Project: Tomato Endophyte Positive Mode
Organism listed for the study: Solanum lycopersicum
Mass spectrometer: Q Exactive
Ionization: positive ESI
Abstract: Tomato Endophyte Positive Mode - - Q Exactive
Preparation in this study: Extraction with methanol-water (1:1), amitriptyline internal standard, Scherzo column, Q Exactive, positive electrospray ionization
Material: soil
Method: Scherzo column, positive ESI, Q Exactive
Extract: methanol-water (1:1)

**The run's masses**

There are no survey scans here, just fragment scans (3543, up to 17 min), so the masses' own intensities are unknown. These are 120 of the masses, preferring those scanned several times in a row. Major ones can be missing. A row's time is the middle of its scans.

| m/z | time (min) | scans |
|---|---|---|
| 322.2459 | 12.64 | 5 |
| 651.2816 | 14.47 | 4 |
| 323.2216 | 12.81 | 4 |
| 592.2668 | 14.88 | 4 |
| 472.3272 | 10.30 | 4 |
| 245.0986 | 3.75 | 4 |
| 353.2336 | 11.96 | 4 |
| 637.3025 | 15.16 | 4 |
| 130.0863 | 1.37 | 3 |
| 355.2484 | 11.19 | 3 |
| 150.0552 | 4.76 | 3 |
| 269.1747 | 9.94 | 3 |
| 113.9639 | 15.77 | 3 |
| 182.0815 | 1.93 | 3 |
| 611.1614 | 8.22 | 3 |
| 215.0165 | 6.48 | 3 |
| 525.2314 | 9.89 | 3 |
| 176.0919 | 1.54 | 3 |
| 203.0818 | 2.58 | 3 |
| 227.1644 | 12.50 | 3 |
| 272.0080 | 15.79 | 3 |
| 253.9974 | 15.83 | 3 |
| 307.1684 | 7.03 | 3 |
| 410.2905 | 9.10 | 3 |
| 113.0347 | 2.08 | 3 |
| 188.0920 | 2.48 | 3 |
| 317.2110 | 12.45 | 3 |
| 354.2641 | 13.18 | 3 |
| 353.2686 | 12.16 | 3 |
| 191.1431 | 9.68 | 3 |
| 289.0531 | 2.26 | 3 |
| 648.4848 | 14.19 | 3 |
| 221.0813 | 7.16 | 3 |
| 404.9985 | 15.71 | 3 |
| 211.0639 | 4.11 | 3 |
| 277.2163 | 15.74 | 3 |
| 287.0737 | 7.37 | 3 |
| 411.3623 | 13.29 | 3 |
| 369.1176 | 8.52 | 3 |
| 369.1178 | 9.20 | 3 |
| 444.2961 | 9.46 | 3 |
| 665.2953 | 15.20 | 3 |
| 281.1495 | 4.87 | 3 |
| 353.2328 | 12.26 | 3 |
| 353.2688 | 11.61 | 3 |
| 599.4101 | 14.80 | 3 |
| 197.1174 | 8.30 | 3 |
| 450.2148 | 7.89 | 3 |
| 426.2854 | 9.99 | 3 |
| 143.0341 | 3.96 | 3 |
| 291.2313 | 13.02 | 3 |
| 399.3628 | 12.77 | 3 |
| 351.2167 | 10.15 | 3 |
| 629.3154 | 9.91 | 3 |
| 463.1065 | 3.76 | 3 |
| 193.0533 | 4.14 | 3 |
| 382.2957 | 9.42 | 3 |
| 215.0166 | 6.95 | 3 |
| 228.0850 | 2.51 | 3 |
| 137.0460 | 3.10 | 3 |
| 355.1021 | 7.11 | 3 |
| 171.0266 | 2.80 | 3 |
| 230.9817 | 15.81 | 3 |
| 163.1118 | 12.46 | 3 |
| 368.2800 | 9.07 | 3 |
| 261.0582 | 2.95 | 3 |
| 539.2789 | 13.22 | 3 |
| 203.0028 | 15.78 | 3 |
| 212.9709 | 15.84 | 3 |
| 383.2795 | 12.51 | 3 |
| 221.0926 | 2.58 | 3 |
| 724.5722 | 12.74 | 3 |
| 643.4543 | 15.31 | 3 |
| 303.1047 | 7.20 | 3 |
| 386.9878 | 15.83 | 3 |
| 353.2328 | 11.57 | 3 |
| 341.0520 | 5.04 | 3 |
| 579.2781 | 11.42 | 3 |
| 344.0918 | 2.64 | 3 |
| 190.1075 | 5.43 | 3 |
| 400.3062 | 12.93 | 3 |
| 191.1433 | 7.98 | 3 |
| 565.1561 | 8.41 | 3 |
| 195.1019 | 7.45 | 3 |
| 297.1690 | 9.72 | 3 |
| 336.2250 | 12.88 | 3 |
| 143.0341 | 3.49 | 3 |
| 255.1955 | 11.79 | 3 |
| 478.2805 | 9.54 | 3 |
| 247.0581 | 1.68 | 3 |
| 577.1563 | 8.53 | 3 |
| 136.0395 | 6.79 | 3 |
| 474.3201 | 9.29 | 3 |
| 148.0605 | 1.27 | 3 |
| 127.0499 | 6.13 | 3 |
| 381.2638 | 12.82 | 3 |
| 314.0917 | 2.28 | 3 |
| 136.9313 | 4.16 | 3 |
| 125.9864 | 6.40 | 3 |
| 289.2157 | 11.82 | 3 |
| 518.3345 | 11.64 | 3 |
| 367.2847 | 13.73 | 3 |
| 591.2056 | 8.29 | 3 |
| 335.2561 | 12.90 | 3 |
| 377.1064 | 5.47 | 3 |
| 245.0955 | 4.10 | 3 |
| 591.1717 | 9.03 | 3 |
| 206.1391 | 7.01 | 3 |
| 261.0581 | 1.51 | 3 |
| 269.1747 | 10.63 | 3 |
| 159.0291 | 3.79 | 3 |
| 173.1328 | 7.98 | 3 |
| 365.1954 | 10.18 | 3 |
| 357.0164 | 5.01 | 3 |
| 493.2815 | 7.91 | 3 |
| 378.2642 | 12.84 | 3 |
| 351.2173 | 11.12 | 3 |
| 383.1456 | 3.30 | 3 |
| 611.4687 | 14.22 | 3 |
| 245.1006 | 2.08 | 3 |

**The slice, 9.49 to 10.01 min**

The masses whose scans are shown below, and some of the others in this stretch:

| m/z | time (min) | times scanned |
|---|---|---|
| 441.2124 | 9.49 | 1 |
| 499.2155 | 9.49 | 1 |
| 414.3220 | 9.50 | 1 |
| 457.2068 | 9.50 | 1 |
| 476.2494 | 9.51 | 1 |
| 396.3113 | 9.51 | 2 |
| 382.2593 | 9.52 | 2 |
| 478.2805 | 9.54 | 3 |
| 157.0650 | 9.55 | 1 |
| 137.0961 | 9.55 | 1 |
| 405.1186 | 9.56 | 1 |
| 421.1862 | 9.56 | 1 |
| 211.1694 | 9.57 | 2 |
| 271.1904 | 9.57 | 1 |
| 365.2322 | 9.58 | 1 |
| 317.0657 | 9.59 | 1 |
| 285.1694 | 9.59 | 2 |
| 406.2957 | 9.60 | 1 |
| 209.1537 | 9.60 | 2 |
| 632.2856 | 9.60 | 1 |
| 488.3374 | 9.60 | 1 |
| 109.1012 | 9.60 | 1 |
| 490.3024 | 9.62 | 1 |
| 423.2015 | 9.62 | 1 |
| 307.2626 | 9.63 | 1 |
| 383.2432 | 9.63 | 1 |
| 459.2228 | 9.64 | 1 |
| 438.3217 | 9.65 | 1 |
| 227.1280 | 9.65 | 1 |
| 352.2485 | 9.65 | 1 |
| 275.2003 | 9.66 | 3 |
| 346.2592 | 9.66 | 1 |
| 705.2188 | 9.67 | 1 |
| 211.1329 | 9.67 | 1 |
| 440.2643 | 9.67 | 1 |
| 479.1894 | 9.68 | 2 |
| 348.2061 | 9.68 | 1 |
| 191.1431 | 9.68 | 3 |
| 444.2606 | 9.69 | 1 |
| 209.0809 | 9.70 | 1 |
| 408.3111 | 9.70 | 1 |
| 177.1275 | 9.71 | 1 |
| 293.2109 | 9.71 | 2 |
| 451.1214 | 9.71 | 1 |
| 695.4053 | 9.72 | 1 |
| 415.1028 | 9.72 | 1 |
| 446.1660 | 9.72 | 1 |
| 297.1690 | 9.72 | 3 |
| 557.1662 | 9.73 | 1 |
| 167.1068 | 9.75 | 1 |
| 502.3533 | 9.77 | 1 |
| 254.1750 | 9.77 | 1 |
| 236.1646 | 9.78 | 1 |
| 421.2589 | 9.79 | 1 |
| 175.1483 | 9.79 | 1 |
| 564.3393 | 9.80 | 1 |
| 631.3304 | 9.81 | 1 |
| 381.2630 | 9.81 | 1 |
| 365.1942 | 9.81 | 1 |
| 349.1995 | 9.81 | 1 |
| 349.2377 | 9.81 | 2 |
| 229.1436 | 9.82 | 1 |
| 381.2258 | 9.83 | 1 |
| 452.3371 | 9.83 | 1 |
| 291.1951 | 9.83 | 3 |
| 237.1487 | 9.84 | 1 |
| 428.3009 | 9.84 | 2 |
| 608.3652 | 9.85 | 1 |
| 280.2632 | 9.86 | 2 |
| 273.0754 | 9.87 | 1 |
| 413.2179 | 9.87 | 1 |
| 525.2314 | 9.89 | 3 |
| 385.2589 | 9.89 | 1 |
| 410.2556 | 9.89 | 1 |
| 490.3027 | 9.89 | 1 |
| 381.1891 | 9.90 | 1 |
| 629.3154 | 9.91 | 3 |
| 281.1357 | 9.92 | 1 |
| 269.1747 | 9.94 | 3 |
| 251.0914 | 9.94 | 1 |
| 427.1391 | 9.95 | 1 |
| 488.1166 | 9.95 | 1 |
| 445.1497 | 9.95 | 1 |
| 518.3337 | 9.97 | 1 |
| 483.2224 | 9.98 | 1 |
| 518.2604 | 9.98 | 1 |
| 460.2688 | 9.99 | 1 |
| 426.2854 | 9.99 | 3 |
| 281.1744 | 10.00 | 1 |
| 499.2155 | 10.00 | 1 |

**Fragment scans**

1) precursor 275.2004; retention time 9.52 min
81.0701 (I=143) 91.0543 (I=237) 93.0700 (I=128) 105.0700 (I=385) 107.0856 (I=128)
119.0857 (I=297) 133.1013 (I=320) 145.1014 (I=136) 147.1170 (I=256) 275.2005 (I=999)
The ion is C18H27O2+. Class: Fatty Acyls.

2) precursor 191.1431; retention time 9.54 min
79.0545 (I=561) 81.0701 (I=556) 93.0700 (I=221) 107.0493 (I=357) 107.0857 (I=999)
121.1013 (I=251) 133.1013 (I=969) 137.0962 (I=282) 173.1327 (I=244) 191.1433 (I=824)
The ion is C13H19O+.

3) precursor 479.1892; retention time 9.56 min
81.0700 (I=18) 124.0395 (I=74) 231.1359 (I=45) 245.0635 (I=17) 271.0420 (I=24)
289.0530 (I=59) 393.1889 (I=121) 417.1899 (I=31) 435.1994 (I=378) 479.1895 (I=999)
Ion C22H32NaO10+, likely [M+Na]+ of C22H32O10; structure open.
Possible structures for C22H32O10 [M+Na]+ (probability):
CC1=CC(=O)CC(C)(C)C1C=CC(C)OC1OC(COC(=O)CC(=O)O)C(O)C(O)C1O (in silico) (16%)
not listed (84%)

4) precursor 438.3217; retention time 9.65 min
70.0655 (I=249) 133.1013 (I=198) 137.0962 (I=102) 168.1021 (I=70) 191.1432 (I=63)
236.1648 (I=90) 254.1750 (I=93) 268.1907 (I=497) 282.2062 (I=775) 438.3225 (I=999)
Ion formula probably C25H44NO5+.

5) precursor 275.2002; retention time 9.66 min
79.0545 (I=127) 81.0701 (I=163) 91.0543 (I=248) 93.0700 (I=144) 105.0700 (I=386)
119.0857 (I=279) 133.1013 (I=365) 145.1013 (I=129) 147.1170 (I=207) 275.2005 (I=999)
The ion is C18H27O2+.

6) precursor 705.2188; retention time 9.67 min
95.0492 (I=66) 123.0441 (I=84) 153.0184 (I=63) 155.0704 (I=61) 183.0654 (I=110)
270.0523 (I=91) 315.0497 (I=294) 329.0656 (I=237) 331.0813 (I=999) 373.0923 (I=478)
Ranked ion formulas (unconfirmed): C37H37O14+ 0.62; C25H41N2O21+ 0.08. Top candidate: [M+H]+ of C37H36O14.

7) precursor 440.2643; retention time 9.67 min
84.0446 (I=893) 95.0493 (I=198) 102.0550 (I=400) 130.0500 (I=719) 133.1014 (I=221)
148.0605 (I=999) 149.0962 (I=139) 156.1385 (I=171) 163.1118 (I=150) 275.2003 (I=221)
The ion is C23H38NO7+.

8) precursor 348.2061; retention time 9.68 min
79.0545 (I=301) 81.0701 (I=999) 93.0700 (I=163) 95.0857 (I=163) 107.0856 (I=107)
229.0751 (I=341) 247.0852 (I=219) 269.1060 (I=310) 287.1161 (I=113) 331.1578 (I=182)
Fragments with one fitting formula: 107.0856 C8H11+, 95.0857 C7H11+, 93.0700 C7H9+, 81.0701 C6H9+, 79.0545 C6H7+.

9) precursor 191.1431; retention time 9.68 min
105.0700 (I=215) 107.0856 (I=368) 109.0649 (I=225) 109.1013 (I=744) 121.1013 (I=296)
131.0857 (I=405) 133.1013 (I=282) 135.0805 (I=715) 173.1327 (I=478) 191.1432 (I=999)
The ion is C13H19O+.
Possible structures for C13H18O [M+H]+ (probability):
4-(2,6,6-trimethylcyclohex-2-en-1-ylidene)but-3-en-2-one, CC(=O)C=C=C1C(C)=CCCC1(C)C (23%)
4-(6,6-dimethyl-2-bicyclo[3.1.1]hept-2-enyl)but-3-en-2-one, CC(=O)C=CC1=CCC2CC1C2(C)C (8%)
not listed (69%)

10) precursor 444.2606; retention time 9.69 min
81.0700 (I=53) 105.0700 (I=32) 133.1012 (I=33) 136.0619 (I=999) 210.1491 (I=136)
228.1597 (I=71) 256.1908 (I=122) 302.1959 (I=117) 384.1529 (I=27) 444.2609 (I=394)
Fragments with one fitting formula: 136.0619 C5H6N5+, 81.0700 C6H9+.

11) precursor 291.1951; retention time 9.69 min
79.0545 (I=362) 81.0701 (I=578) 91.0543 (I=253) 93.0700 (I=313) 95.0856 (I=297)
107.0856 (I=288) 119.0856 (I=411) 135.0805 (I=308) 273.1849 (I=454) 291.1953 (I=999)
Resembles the [M+H-H2O]+ spectrum of FA 18:3;O2 (m/z 293.2111); the precursor differs by -H2. Ion formula C18H27O3+. Treat the relationship as a lead only.

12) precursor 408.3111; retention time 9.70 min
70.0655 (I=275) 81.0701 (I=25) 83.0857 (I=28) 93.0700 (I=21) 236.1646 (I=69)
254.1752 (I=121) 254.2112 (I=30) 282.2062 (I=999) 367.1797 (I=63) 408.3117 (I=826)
Ion formula probably C24H42NO4+.

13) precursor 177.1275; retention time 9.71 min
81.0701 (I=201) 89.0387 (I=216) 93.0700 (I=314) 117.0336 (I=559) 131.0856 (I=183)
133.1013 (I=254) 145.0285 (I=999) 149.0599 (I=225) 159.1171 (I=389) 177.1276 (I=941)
Precursor loses H2O to 159.1171, C2H6O to 131.0856. The ion is C12H17O+.

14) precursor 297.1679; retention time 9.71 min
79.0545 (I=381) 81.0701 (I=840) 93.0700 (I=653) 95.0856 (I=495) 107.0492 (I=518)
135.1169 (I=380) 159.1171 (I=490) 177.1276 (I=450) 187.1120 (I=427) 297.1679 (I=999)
Fragments with one fitting formula: 159.1171 C12H15+, 107.0492 C7H7O+, 95.0856 C7H11+, 93.0700 C7H9+, 81.0701 C6H9+. Ranked ion formulas (unconfirmed): C14H26NaO5+ 0.28. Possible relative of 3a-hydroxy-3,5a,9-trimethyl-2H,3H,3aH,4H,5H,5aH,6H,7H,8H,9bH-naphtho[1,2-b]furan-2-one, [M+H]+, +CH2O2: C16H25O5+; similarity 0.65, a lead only.

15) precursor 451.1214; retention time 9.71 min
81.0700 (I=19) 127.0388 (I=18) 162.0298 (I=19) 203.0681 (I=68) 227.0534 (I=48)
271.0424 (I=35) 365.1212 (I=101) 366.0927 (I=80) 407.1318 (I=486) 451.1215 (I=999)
Ion C19H24NaO11+, likely [M+Na]+ of C19H24O11; structure open.

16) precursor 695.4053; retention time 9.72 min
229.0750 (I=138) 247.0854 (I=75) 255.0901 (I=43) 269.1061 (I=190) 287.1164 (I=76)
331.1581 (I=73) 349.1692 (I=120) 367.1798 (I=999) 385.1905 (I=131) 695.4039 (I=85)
Ranked ion formulas (unconfirmed): C34H65O10P2+ 0.17.

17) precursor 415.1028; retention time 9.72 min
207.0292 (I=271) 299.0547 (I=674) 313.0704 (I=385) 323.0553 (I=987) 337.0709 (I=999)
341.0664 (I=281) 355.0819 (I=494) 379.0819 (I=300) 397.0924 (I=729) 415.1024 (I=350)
Precursor loses H2O to 397.0924, 2 H2O to 379.0819, C2H4O2 to 355.0819. Ion C21H19O9+, likely [M+H]+ of C21H18O9; structure open.

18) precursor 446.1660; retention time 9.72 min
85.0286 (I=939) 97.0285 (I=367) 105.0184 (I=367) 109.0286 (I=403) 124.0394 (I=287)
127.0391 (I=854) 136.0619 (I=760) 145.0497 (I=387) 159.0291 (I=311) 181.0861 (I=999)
Elutes with scan 15, and together they fit one molecule, C19H24O11, as [M+Na]+ there and [M+NH4]+ here. That would make the ion C19H28NO11+.

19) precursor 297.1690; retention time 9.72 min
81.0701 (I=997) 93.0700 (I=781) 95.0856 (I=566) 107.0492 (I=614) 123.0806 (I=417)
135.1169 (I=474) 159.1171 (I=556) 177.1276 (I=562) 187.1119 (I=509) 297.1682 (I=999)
The ion is C16H25O5+.

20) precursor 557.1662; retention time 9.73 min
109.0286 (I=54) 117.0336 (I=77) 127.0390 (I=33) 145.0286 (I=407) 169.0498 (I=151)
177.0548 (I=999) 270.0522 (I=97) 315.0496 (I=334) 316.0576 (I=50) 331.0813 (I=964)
Fragments with one fitting formula: 109.0286 C6H5O2+. Ranked ion formulas (unconfirmed): C28H29O12+ 0.89. Top candidate: [M+H]+ of C28H28O12.

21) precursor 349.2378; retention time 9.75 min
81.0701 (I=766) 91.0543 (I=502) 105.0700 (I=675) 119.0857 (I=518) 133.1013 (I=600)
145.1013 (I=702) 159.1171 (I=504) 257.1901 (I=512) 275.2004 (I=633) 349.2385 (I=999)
The ion is C21H33O4+.

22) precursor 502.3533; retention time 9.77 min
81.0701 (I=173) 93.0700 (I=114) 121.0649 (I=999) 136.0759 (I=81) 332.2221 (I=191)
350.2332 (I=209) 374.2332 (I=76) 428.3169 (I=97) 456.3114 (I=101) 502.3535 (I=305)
The ion is C30H48NO5+.

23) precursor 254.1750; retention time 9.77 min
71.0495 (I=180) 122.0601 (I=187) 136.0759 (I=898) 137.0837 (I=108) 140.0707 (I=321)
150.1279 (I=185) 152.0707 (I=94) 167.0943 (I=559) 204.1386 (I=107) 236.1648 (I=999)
Ion C14H24NO3+, likely [M+H]+ of C14H23NO3; structure open.

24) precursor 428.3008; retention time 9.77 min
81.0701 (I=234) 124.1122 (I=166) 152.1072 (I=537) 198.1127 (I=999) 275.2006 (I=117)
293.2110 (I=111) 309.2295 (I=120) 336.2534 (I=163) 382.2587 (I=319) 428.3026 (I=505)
Precursor loses C2H6O to 382.2587. Ion formula probably C23H42NO6+.

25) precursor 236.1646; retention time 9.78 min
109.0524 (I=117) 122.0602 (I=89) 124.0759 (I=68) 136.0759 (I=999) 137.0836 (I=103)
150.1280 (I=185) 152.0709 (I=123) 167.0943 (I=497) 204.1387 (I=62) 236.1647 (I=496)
Appears at about the same time as scan 23, and together they fit one molecule, C14H23NO3, as [M+H]+ there and [M+H-H2O]+ here. The ion is then C14H22NO2+.

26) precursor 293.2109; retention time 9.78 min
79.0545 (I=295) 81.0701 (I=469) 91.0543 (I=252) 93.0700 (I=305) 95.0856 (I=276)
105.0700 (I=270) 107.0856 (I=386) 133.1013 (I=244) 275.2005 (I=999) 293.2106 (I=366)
The ion is C18H29O3+. Class: Fatty Acyls.

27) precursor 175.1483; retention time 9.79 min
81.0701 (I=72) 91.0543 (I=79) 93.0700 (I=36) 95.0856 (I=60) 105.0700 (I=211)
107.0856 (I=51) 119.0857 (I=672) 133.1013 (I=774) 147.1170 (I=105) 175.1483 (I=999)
The ion is C13H19+.
Possible structures for C13H20O [M+H-H2O]+ (probability):
2,5,5-trimethyl-1,3,6,7-tetrahydronaphthalen-2-ol, CC1(O)CC=C2C(=CCCC2(C)C)C1 (12%)
CC1=CC2=CC(O)CC(C)(C)C2CC1 (in silico) (3%)
not listed (85%)

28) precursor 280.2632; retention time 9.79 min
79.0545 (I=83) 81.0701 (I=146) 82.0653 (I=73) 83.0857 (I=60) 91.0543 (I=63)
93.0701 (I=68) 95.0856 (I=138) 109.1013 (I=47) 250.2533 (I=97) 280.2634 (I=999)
The ion is C18H34NO+.

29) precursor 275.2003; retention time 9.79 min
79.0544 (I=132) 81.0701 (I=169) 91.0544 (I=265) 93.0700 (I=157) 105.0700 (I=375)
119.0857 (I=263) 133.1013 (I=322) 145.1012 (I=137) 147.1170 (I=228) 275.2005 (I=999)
The ion is C18H27O2+.

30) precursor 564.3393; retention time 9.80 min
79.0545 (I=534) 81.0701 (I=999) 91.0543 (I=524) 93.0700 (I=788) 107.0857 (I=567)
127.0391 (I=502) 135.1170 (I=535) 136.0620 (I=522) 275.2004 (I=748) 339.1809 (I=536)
Ion C27H50NO11+, likely [M+NH4]+ of C27H46O11; structure open.

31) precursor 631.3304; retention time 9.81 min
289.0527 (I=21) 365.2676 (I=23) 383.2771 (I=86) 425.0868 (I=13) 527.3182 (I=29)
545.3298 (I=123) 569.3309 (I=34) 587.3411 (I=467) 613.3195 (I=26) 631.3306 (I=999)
Precursor loses CO2 to 587.3411, C3H2O3 to 545.3298. Ion C29H52NaO13+, likely [M+Na]+ of C29H52O13; structure open.

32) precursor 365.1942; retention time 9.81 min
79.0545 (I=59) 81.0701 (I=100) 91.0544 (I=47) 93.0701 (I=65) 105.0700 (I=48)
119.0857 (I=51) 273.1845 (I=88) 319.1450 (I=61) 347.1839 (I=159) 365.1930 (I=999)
Precursor loses H2O to 347.1839. Ion formula probably C18H30NaO6+.

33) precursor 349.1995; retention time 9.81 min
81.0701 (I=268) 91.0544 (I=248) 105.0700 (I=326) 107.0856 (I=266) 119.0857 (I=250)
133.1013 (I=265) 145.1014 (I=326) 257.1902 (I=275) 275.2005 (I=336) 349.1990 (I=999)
Precursor loses C2H2O3 to 275.2005. Ion C18H30NaO5+, likely [M+Na]+ of C18H30O5; structure open.

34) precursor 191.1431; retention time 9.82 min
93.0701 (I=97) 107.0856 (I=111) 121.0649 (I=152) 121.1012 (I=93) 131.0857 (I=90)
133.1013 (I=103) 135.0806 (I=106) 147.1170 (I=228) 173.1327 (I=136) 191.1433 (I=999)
The ion is C13H19O+.

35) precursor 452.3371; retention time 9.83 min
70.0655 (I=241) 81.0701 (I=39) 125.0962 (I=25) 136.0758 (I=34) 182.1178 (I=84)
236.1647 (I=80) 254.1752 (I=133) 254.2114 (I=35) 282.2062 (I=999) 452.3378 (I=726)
Ion formula probably C26H46NO5+.

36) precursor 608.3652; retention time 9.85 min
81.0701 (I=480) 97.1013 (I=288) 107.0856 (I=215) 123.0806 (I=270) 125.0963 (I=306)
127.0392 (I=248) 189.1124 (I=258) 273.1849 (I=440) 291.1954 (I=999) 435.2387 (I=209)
Fragments with one fitting formula: 127.0392 C6H7O3+, 125.0963 C8H13O+, 123.0806 C8H11O+, 97.1013 C7H13+, 81.0701 C6H9+.

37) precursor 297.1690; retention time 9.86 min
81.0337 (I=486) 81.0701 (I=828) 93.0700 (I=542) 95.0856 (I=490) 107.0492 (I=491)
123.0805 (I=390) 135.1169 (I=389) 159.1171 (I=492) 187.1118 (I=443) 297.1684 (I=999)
The ion is C16H25O5+.

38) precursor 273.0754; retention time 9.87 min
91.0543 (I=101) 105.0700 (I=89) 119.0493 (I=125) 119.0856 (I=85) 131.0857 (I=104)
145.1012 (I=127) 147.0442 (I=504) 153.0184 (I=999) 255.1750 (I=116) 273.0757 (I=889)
[M+H]+ of C15H12O5; probably naringenin, O=C1CC(c2ccc(O)cc2)Oc2cc(O)cc(O)c21 or a near isomer.
Possible structures for C15H12O5 [M+H]+ (probability):
naringenin, O=C1CC(c2ccc(O)cc2)Oc2cc(O)cc(O)c21 (45%)
Naringenin chalcone, O=C(C=Cc1ccc(O)cc1)c1c(O)cc(O)cc1O (21%)
not listed (34%)

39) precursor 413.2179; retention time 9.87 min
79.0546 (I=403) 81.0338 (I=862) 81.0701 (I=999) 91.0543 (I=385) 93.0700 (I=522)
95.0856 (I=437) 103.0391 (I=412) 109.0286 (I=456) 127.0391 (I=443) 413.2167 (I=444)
The ion is C21H33O8+.

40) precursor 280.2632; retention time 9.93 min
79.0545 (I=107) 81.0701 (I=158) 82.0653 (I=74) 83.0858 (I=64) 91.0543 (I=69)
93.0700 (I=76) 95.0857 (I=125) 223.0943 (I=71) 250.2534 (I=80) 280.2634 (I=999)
Precursor loses CH2O to 250.2534. Tentatively the lipid SPB 18:2;O2 (C18H35NO2, [M+H-H2O]+).

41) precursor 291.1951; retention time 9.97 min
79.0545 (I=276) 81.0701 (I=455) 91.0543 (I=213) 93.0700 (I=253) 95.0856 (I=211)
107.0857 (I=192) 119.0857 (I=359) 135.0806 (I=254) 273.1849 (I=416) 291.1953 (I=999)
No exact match. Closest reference: 8-[3-oxo-2-[(E)-pent-2-enyl]cyclopenten-1-yl]octanoic acid, CCC=CCC1=C(CCCCCCCC(=O)O)CCC1=O ([M+H]+ 293.2111), shifted by -2.0157 (-H2). Likely C18H26O3, observed as [M+H]+. Likely change: two fewer hydrogens (one more ring or double bond). The scaffold is a hypothesis.

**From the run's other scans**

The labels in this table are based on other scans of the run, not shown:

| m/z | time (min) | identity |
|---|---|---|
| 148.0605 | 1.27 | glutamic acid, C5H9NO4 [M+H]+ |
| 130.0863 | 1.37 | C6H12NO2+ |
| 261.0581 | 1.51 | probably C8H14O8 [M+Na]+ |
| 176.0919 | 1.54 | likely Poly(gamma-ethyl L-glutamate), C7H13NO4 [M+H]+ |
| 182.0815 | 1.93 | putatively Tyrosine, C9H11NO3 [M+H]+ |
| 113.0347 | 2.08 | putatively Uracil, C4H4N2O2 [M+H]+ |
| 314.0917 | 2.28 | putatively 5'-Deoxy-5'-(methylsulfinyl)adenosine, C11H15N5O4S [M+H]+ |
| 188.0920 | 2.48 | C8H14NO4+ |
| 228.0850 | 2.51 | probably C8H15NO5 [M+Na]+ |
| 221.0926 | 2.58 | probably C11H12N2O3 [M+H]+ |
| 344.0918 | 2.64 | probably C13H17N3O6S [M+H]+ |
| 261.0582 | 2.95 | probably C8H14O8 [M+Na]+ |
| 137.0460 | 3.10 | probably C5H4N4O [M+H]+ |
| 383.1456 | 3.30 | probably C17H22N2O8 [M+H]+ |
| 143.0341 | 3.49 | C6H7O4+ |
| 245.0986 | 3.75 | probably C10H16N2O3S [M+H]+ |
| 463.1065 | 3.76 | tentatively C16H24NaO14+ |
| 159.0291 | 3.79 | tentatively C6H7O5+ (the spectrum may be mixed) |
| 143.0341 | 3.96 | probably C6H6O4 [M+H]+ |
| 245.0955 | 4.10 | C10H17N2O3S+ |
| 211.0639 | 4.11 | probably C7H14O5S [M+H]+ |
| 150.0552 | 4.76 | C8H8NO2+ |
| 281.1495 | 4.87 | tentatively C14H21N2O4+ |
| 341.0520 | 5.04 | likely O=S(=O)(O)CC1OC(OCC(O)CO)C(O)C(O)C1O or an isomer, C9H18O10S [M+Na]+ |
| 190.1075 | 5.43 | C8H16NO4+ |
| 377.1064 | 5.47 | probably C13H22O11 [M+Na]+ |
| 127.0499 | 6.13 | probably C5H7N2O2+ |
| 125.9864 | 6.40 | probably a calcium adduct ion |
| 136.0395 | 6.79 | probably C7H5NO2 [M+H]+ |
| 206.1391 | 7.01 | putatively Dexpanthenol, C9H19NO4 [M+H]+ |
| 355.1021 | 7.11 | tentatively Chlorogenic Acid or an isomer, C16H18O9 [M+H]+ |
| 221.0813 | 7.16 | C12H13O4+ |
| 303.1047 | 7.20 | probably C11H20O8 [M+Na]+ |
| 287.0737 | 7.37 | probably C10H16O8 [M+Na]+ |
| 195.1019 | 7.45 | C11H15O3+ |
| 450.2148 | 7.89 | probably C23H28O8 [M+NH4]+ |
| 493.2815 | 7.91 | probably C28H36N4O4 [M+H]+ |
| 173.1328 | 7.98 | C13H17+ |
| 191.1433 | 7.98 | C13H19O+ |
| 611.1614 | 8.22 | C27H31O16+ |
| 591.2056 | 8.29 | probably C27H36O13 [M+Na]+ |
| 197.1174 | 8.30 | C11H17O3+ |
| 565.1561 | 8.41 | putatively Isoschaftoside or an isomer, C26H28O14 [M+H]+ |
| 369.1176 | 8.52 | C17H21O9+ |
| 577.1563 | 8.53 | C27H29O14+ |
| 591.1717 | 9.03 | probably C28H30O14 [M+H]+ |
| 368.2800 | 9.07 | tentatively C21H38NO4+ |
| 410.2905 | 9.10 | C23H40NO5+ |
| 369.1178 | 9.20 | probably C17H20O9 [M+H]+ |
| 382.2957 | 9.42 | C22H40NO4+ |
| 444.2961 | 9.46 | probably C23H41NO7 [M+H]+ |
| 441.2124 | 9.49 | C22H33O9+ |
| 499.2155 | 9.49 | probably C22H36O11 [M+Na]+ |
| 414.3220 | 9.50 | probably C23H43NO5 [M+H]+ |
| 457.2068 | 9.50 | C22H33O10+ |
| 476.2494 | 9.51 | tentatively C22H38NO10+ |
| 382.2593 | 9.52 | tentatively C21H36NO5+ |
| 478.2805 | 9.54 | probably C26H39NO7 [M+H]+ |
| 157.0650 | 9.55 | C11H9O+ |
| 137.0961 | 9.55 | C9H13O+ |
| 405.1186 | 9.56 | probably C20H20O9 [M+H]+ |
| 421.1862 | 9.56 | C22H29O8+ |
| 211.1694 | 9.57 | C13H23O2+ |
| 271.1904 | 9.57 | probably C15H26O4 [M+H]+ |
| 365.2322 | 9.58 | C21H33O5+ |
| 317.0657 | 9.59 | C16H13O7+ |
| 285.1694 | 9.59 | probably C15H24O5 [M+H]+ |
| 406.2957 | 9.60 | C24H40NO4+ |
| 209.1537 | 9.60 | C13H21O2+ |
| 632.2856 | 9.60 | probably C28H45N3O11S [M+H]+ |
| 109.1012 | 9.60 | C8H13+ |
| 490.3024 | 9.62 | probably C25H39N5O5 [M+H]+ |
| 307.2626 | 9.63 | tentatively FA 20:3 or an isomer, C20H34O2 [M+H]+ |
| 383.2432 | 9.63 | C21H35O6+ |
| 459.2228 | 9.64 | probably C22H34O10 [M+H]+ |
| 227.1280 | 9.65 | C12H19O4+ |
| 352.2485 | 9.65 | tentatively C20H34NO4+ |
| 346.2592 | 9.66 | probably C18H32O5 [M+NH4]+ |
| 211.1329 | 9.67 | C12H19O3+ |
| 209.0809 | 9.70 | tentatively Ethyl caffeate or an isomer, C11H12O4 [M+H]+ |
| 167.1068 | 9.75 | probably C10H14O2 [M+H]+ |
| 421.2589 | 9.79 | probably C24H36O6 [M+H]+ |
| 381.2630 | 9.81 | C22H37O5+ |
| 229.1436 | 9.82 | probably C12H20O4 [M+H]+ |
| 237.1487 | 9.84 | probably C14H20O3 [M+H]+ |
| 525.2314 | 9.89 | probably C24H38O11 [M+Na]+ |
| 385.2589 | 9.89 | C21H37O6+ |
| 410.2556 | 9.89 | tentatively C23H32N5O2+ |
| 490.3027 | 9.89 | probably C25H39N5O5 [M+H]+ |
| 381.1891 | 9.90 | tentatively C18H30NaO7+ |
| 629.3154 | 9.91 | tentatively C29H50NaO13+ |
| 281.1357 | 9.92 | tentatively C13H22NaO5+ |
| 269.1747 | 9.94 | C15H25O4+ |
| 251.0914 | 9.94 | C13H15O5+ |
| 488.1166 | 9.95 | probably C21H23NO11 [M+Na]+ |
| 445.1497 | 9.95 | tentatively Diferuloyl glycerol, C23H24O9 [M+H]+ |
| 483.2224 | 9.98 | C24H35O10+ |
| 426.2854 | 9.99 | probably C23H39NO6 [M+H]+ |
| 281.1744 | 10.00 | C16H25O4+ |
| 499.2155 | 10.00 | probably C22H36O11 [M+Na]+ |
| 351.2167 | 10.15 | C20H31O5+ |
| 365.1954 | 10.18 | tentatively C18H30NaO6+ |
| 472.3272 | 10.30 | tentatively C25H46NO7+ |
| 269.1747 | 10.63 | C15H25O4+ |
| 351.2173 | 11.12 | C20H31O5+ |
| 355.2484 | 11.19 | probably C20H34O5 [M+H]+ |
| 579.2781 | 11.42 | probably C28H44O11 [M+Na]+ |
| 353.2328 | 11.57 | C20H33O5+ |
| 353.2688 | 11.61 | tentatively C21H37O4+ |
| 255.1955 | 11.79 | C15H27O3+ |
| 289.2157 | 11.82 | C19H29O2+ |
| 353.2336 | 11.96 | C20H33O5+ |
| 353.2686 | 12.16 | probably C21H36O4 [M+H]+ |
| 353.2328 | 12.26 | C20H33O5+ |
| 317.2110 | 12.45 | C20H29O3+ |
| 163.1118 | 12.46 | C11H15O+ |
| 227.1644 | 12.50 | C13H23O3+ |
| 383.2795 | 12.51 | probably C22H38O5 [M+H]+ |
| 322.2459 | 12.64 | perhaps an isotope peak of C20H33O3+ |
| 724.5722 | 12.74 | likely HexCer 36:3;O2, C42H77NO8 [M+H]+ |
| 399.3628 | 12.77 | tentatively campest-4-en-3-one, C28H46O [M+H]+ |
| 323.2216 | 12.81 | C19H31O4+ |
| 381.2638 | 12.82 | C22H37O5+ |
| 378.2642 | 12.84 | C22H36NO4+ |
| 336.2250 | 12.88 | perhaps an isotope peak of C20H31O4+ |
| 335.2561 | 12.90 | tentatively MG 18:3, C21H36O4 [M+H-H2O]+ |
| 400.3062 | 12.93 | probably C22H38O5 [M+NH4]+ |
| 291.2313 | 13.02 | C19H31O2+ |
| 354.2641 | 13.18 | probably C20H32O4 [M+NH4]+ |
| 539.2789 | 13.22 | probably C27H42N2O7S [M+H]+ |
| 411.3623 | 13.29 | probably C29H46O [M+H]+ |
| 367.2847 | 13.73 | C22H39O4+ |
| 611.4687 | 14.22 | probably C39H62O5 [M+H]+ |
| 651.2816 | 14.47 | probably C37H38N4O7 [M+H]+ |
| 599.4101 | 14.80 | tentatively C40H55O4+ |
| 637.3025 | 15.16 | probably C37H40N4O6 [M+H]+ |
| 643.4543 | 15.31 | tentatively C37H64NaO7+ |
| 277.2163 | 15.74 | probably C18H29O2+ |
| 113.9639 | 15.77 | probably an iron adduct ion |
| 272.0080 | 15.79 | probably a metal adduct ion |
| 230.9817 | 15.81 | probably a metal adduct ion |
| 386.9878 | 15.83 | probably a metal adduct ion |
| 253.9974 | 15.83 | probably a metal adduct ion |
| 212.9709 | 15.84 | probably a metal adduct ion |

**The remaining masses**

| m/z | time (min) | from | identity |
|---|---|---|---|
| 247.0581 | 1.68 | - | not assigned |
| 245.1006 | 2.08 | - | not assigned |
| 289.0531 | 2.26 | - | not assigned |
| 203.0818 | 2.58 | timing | probably [M+H-H2O]+ of the molecule that gives 221.0926 (C11H12N2O3) |
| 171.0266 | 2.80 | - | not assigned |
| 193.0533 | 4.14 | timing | probably [M+H-H2O]+ of the molecule that gives 211.0639 (C7H14O5S) |
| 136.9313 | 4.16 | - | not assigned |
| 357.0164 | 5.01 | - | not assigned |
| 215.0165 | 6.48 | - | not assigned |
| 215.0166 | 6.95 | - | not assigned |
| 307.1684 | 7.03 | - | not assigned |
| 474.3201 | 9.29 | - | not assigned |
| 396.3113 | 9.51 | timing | probably [M+H-H2O]+ of the molecule that gives 414.3220 (C23H43NO5) |
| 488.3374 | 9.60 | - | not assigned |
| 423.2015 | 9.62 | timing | probably [M+H-2H2O]+ of the molecule that gives 459.2228 (C22H34O10) |
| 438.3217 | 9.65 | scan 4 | tentatively C25H44NO5+ |
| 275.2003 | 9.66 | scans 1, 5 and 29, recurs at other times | C18H27O2+ (perhaps background, or a peak's tail) |
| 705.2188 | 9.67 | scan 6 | not assigned |
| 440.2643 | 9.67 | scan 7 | C23H38NO7+ |
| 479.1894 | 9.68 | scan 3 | probably C22H32O10 [M+Na]+ |
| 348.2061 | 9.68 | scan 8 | not assigned |
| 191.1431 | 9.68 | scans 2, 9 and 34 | C13H19O+ |
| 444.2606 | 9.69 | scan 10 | not assigned |
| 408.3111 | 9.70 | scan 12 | tentatively C24H42NO4+ |
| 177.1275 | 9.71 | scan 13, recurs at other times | C12H17O+ (perhaps background, or a peak's tail) |
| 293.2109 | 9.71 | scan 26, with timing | probably [M+H-2H2O]+ of the molecule that gives 346.2592 (C18H32O5) |
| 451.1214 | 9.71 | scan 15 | probably C19H24O11 [M+Na]+ |
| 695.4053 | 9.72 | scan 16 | not assigned |
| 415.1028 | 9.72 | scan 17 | probably C21H18O9 [M+H]+ |
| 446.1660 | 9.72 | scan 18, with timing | probably [M+NH4]+ of the molecule that gives 451.1214 (C19H24O11) |
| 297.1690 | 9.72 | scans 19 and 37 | C16H25O5+ |
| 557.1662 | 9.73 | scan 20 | not assigned |
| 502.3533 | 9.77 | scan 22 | C30H48NO5+ |
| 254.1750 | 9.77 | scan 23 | probably C14H23NO3 [M+H]+ |
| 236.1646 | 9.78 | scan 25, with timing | probably [M+H-H2O]+ of the molecule that gives 254.1750 (C14H23NO3) |
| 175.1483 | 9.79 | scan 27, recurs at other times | C13H19+ (perhaps background, or a peak's tail) |
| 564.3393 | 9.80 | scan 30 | probably C27H46O11 [M+NH4]+ |
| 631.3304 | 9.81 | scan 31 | probably C29H52O13 [M+Na]+ |
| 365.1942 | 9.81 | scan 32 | tentatively C18H30NaO6+ |
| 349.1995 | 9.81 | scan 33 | probably C18H30O5 [M+Na]+ |
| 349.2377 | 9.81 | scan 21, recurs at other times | C21H33O4+ (perhaps background, or a peak's tail) |
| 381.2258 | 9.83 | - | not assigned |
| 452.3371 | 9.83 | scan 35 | tentatively C26H46NO5+ |
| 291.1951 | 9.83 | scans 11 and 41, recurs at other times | probably C18H26O3 [M+H]+ (perhaps background, or a peak's tail) |
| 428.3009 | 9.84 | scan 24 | tentatively C23H42NO6+ |
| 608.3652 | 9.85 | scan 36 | not assigned |
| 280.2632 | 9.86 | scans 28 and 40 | tentatively SPB 18:2;O2, C18H35NO2 [M+H-H2O]+ |
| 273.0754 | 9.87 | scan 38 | likely naringenin or an isomer, C15H12O5 [M+H]+ |
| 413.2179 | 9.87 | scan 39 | C21H33O8+ |
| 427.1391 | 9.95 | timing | probably [M+H-H2O]+ of the molecule that gives 445.1497 (tentatively Diferuloyl glycerol) |
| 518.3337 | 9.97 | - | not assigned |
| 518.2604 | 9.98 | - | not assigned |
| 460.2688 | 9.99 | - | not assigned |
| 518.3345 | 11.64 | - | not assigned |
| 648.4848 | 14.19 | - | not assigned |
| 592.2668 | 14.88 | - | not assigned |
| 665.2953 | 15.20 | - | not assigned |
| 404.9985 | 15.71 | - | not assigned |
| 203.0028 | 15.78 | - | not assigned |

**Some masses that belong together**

- At 2.58 min, 2 masses probably come from one molecule, C11H12N2O3: 221.0926 [M+H]+ and 203.0818 [M+H-H2O]+.
- At 4.11 min, 2 masses probably come from one molecule, C7H14O5S: 211.0639 [M+H]+ and 193.0533 [M+H-H2O]+.
- At 9.50 min, 2 masses probably come from one molecule, C23H43NO5: 414.3220 [M+H]+ and 396.3113 [M+H-H2O]+.
- At 9.64 min, 2 masses probably come from one molecule, C22H34O10: 459.2228 [M+H]+ and 423.2015 [M+H-2H2O]+.
- At 9.66 min, 2 masses probably come from one molecule, C18H32O5: 346.2592 [M+NH4]+ and 293.2109 [M+H-2H2O]+.
- At 9.71 min, 2 masses probably come from one molecule, C19H24O11: 451.1214 [M+Na]+ and 446.1660 [M+NH4]+.
- At 9.77 min, 2 masses probably come from one molecule, C14H23NO3: 254.1750 [M+H]+ and 236.1646 [M+H-H2O]+.
- At 9.95 min, 2 masses probably come from one molecule, tentatively Diferuloyl glycerol (C23H24O9): 445.1497 [M+H]+ and 427.1391 [M+H-H2O]+.